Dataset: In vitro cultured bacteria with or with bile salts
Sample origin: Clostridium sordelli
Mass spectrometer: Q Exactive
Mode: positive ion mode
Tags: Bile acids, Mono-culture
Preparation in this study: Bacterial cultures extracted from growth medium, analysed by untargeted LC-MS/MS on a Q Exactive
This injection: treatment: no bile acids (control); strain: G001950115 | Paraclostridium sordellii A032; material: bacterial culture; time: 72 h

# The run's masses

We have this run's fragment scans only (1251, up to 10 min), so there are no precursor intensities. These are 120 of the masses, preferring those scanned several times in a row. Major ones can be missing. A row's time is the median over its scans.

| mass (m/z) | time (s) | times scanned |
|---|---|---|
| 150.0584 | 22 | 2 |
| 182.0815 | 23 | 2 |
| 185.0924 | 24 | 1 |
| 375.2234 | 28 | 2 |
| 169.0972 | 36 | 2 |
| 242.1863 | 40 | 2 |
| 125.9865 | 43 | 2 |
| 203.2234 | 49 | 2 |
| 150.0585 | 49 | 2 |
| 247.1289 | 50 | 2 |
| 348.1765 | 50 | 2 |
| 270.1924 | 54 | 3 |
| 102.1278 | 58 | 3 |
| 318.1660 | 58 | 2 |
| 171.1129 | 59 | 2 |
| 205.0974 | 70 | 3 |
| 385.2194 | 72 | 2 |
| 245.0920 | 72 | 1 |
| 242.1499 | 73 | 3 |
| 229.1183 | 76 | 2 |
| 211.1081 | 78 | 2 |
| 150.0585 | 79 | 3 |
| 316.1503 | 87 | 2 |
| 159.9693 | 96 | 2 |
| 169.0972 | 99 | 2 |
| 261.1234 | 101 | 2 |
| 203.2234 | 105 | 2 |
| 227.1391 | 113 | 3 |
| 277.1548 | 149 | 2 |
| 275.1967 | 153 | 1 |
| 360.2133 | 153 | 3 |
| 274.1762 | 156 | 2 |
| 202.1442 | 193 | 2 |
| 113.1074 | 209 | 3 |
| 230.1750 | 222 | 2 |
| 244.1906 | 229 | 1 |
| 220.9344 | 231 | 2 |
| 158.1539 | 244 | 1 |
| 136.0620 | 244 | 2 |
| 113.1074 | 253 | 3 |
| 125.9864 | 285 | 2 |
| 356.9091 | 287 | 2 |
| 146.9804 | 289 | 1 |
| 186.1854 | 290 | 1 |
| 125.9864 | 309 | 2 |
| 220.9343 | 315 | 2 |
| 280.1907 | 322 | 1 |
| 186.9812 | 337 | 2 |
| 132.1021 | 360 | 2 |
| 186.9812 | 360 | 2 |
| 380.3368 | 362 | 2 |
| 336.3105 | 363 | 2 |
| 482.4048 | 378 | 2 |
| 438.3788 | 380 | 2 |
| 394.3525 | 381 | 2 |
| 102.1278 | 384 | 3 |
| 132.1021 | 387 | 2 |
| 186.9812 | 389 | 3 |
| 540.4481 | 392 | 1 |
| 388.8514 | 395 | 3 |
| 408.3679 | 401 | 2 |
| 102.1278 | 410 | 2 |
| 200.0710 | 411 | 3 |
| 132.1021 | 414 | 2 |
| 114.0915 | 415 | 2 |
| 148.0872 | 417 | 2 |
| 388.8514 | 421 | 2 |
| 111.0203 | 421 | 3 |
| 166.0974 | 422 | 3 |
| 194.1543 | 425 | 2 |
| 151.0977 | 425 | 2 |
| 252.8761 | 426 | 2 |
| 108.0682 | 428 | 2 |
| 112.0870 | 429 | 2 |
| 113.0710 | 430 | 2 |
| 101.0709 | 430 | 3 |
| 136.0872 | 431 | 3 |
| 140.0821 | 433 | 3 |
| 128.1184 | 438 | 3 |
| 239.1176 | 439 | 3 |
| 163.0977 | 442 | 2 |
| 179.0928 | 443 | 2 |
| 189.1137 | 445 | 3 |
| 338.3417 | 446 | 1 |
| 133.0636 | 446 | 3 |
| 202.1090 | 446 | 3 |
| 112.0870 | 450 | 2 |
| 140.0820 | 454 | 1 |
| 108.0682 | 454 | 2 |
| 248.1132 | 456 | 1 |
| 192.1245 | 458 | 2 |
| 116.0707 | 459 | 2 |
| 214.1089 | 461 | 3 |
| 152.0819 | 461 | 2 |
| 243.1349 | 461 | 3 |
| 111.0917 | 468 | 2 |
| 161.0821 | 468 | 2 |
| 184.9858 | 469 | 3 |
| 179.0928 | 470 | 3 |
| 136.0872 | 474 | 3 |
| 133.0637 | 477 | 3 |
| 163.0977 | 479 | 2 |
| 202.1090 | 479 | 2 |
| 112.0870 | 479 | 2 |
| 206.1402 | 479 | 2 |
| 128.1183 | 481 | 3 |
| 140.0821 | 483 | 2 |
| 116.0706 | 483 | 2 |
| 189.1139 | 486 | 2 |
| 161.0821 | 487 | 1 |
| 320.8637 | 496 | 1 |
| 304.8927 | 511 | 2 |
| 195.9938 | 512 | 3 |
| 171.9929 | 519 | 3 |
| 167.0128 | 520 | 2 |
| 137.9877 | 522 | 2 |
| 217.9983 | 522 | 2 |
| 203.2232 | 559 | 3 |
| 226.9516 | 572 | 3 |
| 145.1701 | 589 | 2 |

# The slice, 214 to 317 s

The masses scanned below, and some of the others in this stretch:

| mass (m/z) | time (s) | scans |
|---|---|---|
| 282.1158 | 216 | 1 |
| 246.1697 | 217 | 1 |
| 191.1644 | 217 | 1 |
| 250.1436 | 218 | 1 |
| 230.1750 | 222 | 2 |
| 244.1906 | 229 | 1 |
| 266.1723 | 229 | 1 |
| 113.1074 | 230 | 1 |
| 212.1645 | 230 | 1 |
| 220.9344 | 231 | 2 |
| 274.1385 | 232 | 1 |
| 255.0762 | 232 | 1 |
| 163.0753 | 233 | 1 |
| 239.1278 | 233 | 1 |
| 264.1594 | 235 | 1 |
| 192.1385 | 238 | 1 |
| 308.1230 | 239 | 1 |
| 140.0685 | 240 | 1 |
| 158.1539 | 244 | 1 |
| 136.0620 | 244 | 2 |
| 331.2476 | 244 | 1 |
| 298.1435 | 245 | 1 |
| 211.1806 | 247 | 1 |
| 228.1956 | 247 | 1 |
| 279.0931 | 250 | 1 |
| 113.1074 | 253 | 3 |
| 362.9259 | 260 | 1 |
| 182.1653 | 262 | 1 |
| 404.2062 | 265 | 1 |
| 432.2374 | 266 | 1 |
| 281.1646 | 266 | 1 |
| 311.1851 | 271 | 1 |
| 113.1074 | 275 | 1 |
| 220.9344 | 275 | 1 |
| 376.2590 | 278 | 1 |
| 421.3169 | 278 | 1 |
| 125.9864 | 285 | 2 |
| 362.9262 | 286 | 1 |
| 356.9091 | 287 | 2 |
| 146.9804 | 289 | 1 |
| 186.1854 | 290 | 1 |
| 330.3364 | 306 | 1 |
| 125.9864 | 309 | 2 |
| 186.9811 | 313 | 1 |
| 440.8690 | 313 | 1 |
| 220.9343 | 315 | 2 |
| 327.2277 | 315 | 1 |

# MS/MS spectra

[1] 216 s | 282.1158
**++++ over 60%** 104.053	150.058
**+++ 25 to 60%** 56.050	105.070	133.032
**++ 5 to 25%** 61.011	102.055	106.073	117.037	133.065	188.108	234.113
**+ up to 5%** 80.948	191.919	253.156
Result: Likely formula C14H19NO3S ([M+H]+, ion C14H20NO3S+). Likely class: Carboxylic acids and derivatives.
Fragment ions: 56.050: C3H6N+ | 61.011: C2H5S+ | 102.055: C4H8NO2+ | 104.053: C4H10NS+ | 105.070: C8H9+ | 117.037: C5H9OS+ | 133.032: C5H9O2S+ | 133.065: C9H9O+ | 150.058: C5H12NO2S+ | 188.108: C12H14NO+ loss of C2H6O2S | 234.113: C13H16NO3+ loss of CH4S

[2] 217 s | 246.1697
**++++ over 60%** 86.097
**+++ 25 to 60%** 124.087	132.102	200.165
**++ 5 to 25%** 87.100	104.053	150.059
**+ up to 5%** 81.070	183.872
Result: The ion is C12H24NO4+. Likely class: Carboxylic acids and derivatives.
Fragment ions: 81.070: C6H9+ | 86.097: C5H12N+ | 132.102: C6H14NO2+ | 200.165: C11H22NO2+ loss of CH2O2

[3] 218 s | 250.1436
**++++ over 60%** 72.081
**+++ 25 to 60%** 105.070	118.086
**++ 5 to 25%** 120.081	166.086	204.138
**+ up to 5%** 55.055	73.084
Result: The ion is C14H20NO3+. Likely class: Carboxylic acids and derivatives.
Fragment ions: 55.055: C4H7+ | 72.081: C4H10N+ | 105.070: C8H9+ | 118.086: C5H12NO2+ | 120.081: C8H10N+ | 166.086: C9H12NO2+ loss of C5H8O | 204.138: C13H18NO+ loss of CH2O2

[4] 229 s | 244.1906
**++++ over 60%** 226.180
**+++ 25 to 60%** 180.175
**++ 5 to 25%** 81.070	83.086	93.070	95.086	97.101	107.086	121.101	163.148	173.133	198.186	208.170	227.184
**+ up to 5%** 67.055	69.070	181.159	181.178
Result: Likely formula C13H25NO3 ([M+H]+, ion C13H26NO3+). Likely class: Fatty Acyls.
Fragment ions: 67.055: C5H7+ | 69.070: C5H9+ | 81.070: C6H9+ | 83.086: C6H11+ | 93.070: C7H9+ | 95.086: C7H11+ | 97.101: C7H13+ | 107.086: C8H11+ | 121.101: C9H13+ | 163.148: C12H19+ | 173.133: C13H17+ | 180.175: C12H22N+ loss of CH2O2 + H2O | 181.159: C12H21O+ loss of CH5NO2 | 198.186: C12H24NO+ loss of CH2O2 | 208.170: C13H22NO+ loss of 2 H2O | 226.180: C13H24NO2+ loss of H2O
Structure candidates for C13H25NO3 [M+H]+, most likely first: 0.21 13-amino-13-oxotridecanoic acid, NC(=O)CCCCCCCCCCCC(=O)O (in silico) | 0.79 other

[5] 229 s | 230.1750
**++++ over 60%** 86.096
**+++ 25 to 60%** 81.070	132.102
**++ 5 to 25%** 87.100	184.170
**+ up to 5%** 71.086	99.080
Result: Likely formula C12H23NO3 ([M+H]+, ion C12H24NO3+). Likely class: Carboxylic acids and derivatives.
Fragment ions: 71.086: C5H11+ | 81.070: C6H9+ | 86.096: C5H12N+ | 99.080: C6H11O+ | 132.102: C6H14NO2+ loss of C6H10O | 184.170: C11H22NO+ loss of CH2O2

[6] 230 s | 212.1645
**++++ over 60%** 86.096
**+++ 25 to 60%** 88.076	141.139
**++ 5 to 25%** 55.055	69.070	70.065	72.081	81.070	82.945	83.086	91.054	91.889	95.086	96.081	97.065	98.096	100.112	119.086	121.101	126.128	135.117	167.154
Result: The ion is C12H22NO2+.
Fragment ions: 55.055: C4H7+ | 69.070: C5H9+ | 70.065: C4H8N+ | 72.081: C4H10N+ | 81.070: C6H9+ | 83.086: C6H11+ | 86.096: C5H12N+ | 88.076: C4H10NO+ | 91.054: C7H7+ | 95.086: C7H11+ | 96.081: C6H10N+ | 97.065: C6H9O+ | 98.096: C6H12N+ | 100.112: C6H14N+ | 119.086: C9H11+ | 121.101: C9H13+ loss of C3H9NO2 | 126.128: C8H16N+ loss of C4H6O2 | 135.117: C10H15+ loss of C2H7NO2

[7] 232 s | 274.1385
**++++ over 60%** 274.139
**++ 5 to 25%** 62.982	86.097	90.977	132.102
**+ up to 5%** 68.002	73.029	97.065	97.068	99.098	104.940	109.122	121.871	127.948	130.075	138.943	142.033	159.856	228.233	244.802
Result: By mass alone: 132.102 C6H14NO2+, 97.065 C6H9O+, 86.097 C5H12N+, 73.029 C3H5O2+. No formula scored well. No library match.

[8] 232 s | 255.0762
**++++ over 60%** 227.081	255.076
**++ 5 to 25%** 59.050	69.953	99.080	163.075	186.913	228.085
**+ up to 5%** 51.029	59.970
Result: Likely formula C14H10N2O3 ([M+H]+, ion C14H11N2O3+).
Fragment ions: 227.081: C13H11N2O2+ loss of CO | 255.076: C14H11N2O3+ precursor
Structure candidates for C14H10N2O3 [M+H]+, most likely first: 0.29 9H-Pyrido(3,4-b)indole-3-carboxylic acid, 1-acetyl-, CC(=O)c1nc(C(=O)O)cc2c1[nH]c1ccccc12 | 0.04 5-methyl-4-oxo-1H-1,10-phenanthroline-2-carboxylic acid, Cc1cc2cccnc2c2[nH]c(C(=O)O)cc(=O)c12 | 0.67 other

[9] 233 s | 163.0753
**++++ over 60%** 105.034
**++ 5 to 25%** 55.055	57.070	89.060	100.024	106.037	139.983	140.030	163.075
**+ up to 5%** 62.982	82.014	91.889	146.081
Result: The ion is C10H11O2+.
Fragment ions: 55.055: C4H7+ | 105.034: C7H5O+ loss of C3H6O | 163.075: C10H11O2+ precursor

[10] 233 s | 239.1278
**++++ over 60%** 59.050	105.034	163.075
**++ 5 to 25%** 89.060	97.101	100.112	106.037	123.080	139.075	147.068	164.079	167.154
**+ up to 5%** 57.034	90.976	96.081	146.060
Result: Likely formula C13H18O4 ([M+H]+, ion C13H19O4+). Likely class: Benzene and substituted derivatives.
Fragment ions: 57.034: C3H5O+ | 59.050: C3H7O+ | 89.060: C4H9O2+ | 97.101: C7H13+ | 105.034: C7H5O+ | 123.080: C8H11O+ | 139.075: C8H11O2+ | 163.075: C10H11O2+ loss of C3H8O2
Structure candidates for C13H18O4 [M+H]+, most likely first: 0.05 1-(1-hydroxypropan-2-yloxy)propan-2-yl benzoate, CC(CO)OCC(C)OC(=O)c1ccccc1 | 0.04 3-(3-hydroxypropoxy)propyl benzoate, O=C(OCCCOCCCO)c1ccccc1 | 0.03 1-(2-hydroxypropoxy)propan-2-yl benzoate, CC(O)COCC(C)OC(=O)c1ccccc1 | 0.88 other

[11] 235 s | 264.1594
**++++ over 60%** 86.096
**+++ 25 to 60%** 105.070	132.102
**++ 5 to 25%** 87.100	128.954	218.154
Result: Likely formula C15H21NO3 ([M+H]+, ion C15H22NO3+). Likely class: Carboxylic acids and derivatives.
Fragment ions: 86.096: C5H12N+ | 105.070: C8H9+ | 132.102: C6H14NO2+ | 218.154: C14H20NO+ loss of CH2O2

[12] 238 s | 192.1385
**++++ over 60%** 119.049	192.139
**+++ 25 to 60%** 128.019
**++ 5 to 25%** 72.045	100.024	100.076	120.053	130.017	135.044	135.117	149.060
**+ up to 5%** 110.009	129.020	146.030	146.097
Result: The ion is C12H18NO+. Likely class: Benzene and substituted derivatives.
Fragment ions: 72.045: C3H6NO+ | 100.076: C5H10NO+ loss of C7H8 | 119.049: C8H7O+ loss of C4H11N | 135.117: C10H15+ loss of C2H3NO | 146.097: C10H12N+ loss of C2H6O | 192.139: C12H18NO+ precursor

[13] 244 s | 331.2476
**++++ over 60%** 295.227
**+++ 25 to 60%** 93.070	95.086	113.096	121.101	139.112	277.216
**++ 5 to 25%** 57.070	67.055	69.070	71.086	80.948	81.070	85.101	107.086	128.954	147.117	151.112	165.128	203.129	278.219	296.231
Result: Level 3: related to FA 18:1;O2, with +O (+15.9949 Da). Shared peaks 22, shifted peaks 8. Likely C18H34O5, observed as [M+H]+. The link is tentative.
Fragment ions: 57.070: C4H9+ | 67.055: C5H7+ | 69.070: C5H9+ | 71.086: C5H11+ | 81.070: C6H9+ | 85.101: C6H13+ | 93.070: C7H9+ | 95.086: C7H11+ | 107.086: C8H11+ | 113.096: C7H13O+ | 121.101: C9H13+ | 139.112: C9H15O+ | 147.117: C11H15+ | 151.112: C10H15O+ | 165.128: C11H17O+ | 203.129: C10H19O4+ | 277.216: C18H29O2+ loss of 3 H2O | 295.227: C18H31O3+ loss of 2 H2O

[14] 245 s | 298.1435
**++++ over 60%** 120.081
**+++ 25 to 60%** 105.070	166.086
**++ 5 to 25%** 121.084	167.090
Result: Likely formula C18H19NO3 ([M+H]+, ion C18H20NO3+). Likely class: Carboxylic acids and derivatives.
Fragment ions: 105.070: C8H9+ | 120.081: C8H10N+ | 166.086: C9H12NO2+

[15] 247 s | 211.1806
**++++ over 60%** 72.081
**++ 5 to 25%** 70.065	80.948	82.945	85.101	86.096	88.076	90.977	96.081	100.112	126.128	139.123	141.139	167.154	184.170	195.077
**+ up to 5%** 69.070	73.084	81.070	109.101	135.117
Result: The ion is C12H23N2O+.
Fragment ions: 69.070: C5H9+ | 70.065: C4H8N+ | 72.081: C4H10N+ | 81.070: C6H9+ | 85.101: C6H13+ | 86.096: C5H12N+ | 88.076: C4H10NO+ | 96.081: C6H10N+ | 100.112: C6H14N+ | 109.101: C8H13+ | 126.128: C8H16N+ loss of C4H7NO | 135.117: C10H15+ loss of C2H8N2O | 139.123: C8H15N2+ loss of C4H8O | 141.139: C8H17N2+ loss of C4H6O | 167.154: C10H19N2+ loss of C2H4O | 184.170: C11H22NO+ loss of HCN

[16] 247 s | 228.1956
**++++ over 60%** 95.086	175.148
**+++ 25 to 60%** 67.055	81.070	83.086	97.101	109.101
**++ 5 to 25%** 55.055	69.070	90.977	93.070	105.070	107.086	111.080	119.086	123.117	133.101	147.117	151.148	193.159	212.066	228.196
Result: The ion is C13H26NO2+. Likely class: Fatty Acyls.
Fragment ions: 55.055: C4H7+ | 67.055: C5H7+ | 69.070: C5H9+ | 81.070: C6H9+ | 83.086: C6H11+ | 93.070: C7H9+ | 95.086: C7H11+ | 97.101: C7H13+ | 105.070: C8H9+ | 107.086: C8H11+ | 109.101: C8H13+ | 111.080: C7H11O+ | 119.086: C9H11+ | 123.117: C9H15+ | 133.101: C10H13+ | 147.117: C11H15+ | 151.148: C11H19+ loss of C2H7NO2 | 175.148: C13H19+ loss of 2 H2O + NH3 | 193.159: C13H21O+ loss of H2O + NH3 | 228.196: C13H26NO2+ precursor

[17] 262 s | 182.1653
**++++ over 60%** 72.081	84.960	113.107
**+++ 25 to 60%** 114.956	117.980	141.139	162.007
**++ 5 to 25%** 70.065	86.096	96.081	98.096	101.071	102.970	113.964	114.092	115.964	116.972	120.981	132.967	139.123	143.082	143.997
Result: By mass alone: 141.139 C8H17N2+, 139.123 C8H15N2+, 113.107 C6H13N2+, 98.096 C6H12N+, 96.081 C6H10N+, 86.096 C5H12N+, 72.081 C4H10N+, 70.065 C4H8N+. No formula scored well. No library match.

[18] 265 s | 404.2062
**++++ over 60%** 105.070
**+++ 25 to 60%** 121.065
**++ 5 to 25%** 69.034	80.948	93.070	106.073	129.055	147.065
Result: Likely formula C22H26O6 ([M+NH4]+, ion C22H30NO6+).
Fragment ions: 69.034: C4H5O+ | 93.070: C7H9+ | 105.070: C8H9+ | 121.065: C8H9O+ | 129.055: C6H9O3+ | 147.065: C6H11O4+
Structure candidates for C22H26O6 [M+NH4]+, most likely first: 0.47 Cc1ccc(C2OC3COC(c4ccc(C)cc4)OC3C(C(O)CO)O2)cc1 | 0.09 Cc1ccc(C2OCC(C(O)C(O)C3COC(c4ccc(C)cc4)O3)O2)cc1 | 0.04 Cc1ccccc1C1OC2COC(c3ccccc3C)OC2C(C(O)CO)O1 | 0.03 Cc1ccc(C2OCC(C3OC(c4ccc(C)cc4)OC3C(O)CO)O2)cc1 | 0.37 other

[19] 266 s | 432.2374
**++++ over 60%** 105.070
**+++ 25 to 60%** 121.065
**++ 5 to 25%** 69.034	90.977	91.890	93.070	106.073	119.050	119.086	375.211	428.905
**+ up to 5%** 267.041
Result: Likely formula C24H30O6 ([M+NH4]+, ion C24H34NO6+).
Fragment ions: 69.034: C4H5O+ | 93.070: C7H9+ | 105.070: C8H9+ | 119.050: C8H7O+ | 119.086: C9H11+ | 121.065: C8H9O+

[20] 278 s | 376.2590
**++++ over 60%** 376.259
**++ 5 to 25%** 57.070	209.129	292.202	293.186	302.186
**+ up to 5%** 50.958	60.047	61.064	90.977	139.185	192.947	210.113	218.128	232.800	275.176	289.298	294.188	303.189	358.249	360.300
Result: The ion is C21H34N3O3+.
Fragment ions: 57.070: C4H9+ | 209.129: C11H17N2O2+ | 210.113: C11H16NO3+ | 218.128: C12H16N3O+ | 275.176: C16H23N2O2+ | 292.202: C16H26N3O2+ loss of C5H8O | 293.186: C16H25N2O3+ loss of C5H9N | 302.186: C17H24N3O2+ loss of C4H10O | 358.249: C21H32N3O2+ loss of H2O | 376.259: C21H34N3O3+ precursor

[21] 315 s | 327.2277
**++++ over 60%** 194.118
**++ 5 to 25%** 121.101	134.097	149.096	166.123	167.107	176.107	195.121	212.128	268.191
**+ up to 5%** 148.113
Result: Likely formula C17H27NO4 ([M+NH4]+, ion C17H31N2O4+).
Fragment ions: 121.101: C9H13+ | 134.097: C9H12N+ | 148.113: C10H14N+ | 149.096: C10H13O+ | 166.123: C10H16NO+ | 167.107: C10H15O2+ | 176.107: C11H14NO+ | 194.118: C11H16NO2+ | 212.128: C11H18NO3+ | 268.191: C15H26NO3+ loss of C2H5NO

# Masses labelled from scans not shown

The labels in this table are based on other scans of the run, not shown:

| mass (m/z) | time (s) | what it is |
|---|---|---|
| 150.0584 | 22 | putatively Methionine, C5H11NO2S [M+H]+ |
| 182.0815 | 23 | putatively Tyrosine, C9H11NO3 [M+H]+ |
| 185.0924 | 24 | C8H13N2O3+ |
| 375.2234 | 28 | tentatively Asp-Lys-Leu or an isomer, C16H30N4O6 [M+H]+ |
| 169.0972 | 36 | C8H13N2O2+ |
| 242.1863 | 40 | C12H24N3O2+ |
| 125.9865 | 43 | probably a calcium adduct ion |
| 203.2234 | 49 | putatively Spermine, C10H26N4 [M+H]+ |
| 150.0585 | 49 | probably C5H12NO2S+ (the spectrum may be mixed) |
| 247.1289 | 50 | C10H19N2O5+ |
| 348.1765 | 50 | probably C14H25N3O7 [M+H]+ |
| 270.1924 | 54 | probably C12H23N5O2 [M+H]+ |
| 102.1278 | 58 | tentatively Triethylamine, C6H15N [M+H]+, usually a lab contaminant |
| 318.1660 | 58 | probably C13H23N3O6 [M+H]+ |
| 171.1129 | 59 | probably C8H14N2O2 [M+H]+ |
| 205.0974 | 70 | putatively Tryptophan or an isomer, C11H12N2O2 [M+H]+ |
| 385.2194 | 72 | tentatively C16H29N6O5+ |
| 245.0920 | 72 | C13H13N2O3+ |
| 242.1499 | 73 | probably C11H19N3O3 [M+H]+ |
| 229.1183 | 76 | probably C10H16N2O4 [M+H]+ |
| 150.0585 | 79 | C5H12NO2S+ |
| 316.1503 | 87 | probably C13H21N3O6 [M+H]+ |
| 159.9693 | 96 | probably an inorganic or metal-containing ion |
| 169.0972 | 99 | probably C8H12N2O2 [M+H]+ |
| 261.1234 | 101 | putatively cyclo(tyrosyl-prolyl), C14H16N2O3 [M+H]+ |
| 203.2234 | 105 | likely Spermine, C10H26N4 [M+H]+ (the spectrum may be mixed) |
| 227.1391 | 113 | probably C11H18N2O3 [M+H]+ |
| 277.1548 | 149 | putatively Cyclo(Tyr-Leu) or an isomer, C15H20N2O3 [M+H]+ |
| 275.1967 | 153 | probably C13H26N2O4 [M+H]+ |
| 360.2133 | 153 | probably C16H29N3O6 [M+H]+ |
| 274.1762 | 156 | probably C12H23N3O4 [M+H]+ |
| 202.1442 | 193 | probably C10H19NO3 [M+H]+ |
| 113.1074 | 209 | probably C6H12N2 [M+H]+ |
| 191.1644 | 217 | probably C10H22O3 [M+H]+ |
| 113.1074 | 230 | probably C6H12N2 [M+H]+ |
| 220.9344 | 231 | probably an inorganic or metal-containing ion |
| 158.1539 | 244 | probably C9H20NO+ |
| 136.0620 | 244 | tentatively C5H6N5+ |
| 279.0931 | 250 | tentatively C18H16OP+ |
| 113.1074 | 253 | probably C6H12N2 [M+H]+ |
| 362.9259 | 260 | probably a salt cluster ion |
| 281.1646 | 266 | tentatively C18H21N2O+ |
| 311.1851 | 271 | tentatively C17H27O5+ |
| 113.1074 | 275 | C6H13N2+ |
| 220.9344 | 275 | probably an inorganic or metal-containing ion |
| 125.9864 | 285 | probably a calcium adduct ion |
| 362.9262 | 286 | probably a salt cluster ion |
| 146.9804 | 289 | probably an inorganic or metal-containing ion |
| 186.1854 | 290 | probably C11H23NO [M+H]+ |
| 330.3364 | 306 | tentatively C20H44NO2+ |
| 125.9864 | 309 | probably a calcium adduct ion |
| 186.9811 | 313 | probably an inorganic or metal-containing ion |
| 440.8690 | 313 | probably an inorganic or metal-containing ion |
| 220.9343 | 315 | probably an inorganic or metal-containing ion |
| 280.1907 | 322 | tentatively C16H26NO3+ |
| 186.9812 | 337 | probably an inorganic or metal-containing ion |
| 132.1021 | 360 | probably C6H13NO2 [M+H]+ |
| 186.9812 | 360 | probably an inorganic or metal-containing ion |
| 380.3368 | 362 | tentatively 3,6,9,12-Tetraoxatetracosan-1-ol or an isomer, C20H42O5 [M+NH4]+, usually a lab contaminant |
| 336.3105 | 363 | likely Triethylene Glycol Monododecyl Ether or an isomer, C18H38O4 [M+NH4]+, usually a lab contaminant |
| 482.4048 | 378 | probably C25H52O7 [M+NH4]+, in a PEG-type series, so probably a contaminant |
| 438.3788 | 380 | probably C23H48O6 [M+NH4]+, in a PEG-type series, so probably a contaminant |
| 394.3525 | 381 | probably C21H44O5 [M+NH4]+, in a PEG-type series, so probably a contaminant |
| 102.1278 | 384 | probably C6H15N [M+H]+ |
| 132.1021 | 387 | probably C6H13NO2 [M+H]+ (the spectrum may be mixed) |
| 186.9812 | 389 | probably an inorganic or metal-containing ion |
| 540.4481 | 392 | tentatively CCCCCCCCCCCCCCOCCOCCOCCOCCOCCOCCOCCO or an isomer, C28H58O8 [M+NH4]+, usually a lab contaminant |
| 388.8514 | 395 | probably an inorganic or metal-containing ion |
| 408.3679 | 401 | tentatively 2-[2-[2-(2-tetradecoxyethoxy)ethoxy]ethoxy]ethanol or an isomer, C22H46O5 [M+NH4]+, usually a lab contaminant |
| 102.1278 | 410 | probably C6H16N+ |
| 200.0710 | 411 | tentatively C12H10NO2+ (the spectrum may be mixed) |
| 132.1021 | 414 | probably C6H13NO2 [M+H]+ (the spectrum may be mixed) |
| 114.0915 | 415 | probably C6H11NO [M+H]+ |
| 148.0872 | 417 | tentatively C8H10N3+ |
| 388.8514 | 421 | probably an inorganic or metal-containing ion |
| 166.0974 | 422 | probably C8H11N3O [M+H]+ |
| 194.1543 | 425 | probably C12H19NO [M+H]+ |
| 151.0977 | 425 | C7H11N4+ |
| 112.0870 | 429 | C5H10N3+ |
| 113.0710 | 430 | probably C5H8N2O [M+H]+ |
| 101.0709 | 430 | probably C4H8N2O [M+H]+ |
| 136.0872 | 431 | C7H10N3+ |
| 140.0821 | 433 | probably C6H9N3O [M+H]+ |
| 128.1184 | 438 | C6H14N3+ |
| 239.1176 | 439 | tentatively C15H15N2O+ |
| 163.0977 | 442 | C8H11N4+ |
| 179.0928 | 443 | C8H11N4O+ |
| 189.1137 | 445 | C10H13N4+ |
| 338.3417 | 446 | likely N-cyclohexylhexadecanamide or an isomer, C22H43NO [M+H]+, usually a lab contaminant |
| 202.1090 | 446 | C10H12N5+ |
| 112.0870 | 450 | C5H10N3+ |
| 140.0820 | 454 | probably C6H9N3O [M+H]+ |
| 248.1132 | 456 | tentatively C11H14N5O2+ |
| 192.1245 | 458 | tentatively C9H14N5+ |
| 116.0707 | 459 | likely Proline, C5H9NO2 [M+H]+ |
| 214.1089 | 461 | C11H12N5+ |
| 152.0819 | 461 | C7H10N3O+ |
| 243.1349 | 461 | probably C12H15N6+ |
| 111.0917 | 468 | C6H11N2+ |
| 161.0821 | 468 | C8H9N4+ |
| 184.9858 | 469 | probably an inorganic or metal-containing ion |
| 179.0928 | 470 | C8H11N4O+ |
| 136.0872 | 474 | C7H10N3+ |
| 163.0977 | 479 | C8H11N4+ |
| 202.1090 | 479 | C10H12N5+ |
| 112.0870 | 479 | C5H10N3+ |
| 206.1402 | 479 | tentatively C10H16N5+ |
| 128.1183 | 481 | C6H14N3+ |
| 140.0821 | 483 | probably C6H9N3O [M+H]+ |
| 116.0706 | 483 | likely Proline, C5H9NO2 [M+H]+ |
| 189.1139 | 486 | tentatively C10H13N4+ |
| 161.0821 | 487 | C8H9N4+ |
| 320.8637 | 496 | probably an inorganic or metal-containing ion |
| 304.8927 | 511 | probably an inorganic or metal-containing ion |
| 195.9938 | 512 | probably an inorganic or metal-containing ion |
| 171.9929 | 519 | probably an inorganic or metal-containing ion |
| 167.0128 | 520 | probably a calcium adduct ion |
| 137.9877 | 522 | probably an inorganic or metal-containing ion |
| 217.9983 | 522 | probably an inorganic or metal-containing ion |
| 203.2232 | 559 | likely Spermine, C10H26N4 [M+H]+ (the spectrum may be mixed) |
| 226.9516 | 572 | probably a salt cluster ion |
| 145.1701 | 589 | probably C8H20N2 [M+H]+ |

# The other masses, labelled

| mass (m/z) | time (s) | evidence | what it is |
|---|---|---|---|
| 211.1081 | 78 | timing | probably [M+H-H2O]+ of the molecule that gives 229.1183 (C10H16N2O4) |
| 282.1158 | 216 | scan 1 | probably C14H19NO3S [M+H]+ |
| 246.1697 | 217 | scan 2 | C12H24NO4+ |
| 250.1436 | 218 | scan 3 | C14H20NO3+ |
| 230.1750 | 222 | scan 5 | probably C12H23NO3 [M+H]+ |
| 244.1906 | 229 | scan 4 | probably C13H25NO3 [M+H]+ |
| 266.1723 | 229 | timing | probably [M+Na]+ of the molecule that gives 244.1906 (C13H25NO3) |
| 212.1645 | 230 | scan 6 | C12H22NO2+ |
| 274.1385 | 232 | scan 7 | unknown |
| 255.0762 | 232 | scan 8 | probably C14H10N2O3 [M+H]+ |
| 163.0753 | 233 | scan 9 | C10H11O2+ |
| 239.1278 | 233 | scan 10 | probably C13H18O4 [M+H]+ |
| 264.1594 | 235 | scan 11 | probably C15H21NO3 [M+H]+ |
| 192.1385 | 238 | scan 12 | C12H18NO+ |
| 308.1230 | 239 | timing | probably [M+2Na-H]+ of the molecule that gives 264.1594 (C15H21NO3) |
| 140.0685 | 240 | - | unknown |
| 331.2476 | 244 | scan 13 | probably C18H34O5 [M+H]+ |
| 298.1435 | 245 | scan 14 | probably C18H19NO3 [M+H]+ |
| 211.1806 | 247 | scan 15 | C12H23N2O+ |
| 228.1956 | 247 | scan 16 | C13H26NO2+ |
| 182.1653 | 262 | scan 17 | unknown |
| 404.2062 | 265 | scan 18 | probably C22H26O6 [M+NH4]+ |
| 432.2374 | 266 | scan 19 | probably C24H30O6 [M+NH4]+ |
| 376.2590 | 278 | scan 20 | C21H34N3O3+ |
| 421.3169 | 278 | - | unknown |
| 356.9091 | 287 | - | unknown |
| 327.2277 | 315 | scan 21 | probably C17H27NO4 [M+NH4]+ |
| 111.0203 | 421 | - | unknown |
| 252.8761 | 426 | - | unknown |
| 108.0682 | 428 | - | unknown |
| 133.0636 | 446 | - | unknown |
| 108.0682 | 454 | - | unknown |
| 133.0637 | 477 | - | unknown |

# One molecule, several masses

- At 76 s, 2 masses probably come from one molecule, C10H16N2O4: 229.1183 [M+H]+ and 211.1081 [M+H-H2O]+.
- At 229 s, 2 masses probably come from one molecule, C13H25NO3: 244.1906 [M+H]+ and 266.1723 [M+Na]+.
- At 235 s, 2 masses probably come from one molecule, C15H21NO3: 264.1594 [M+H]+ and 308.1230 [M+2Na-H]+.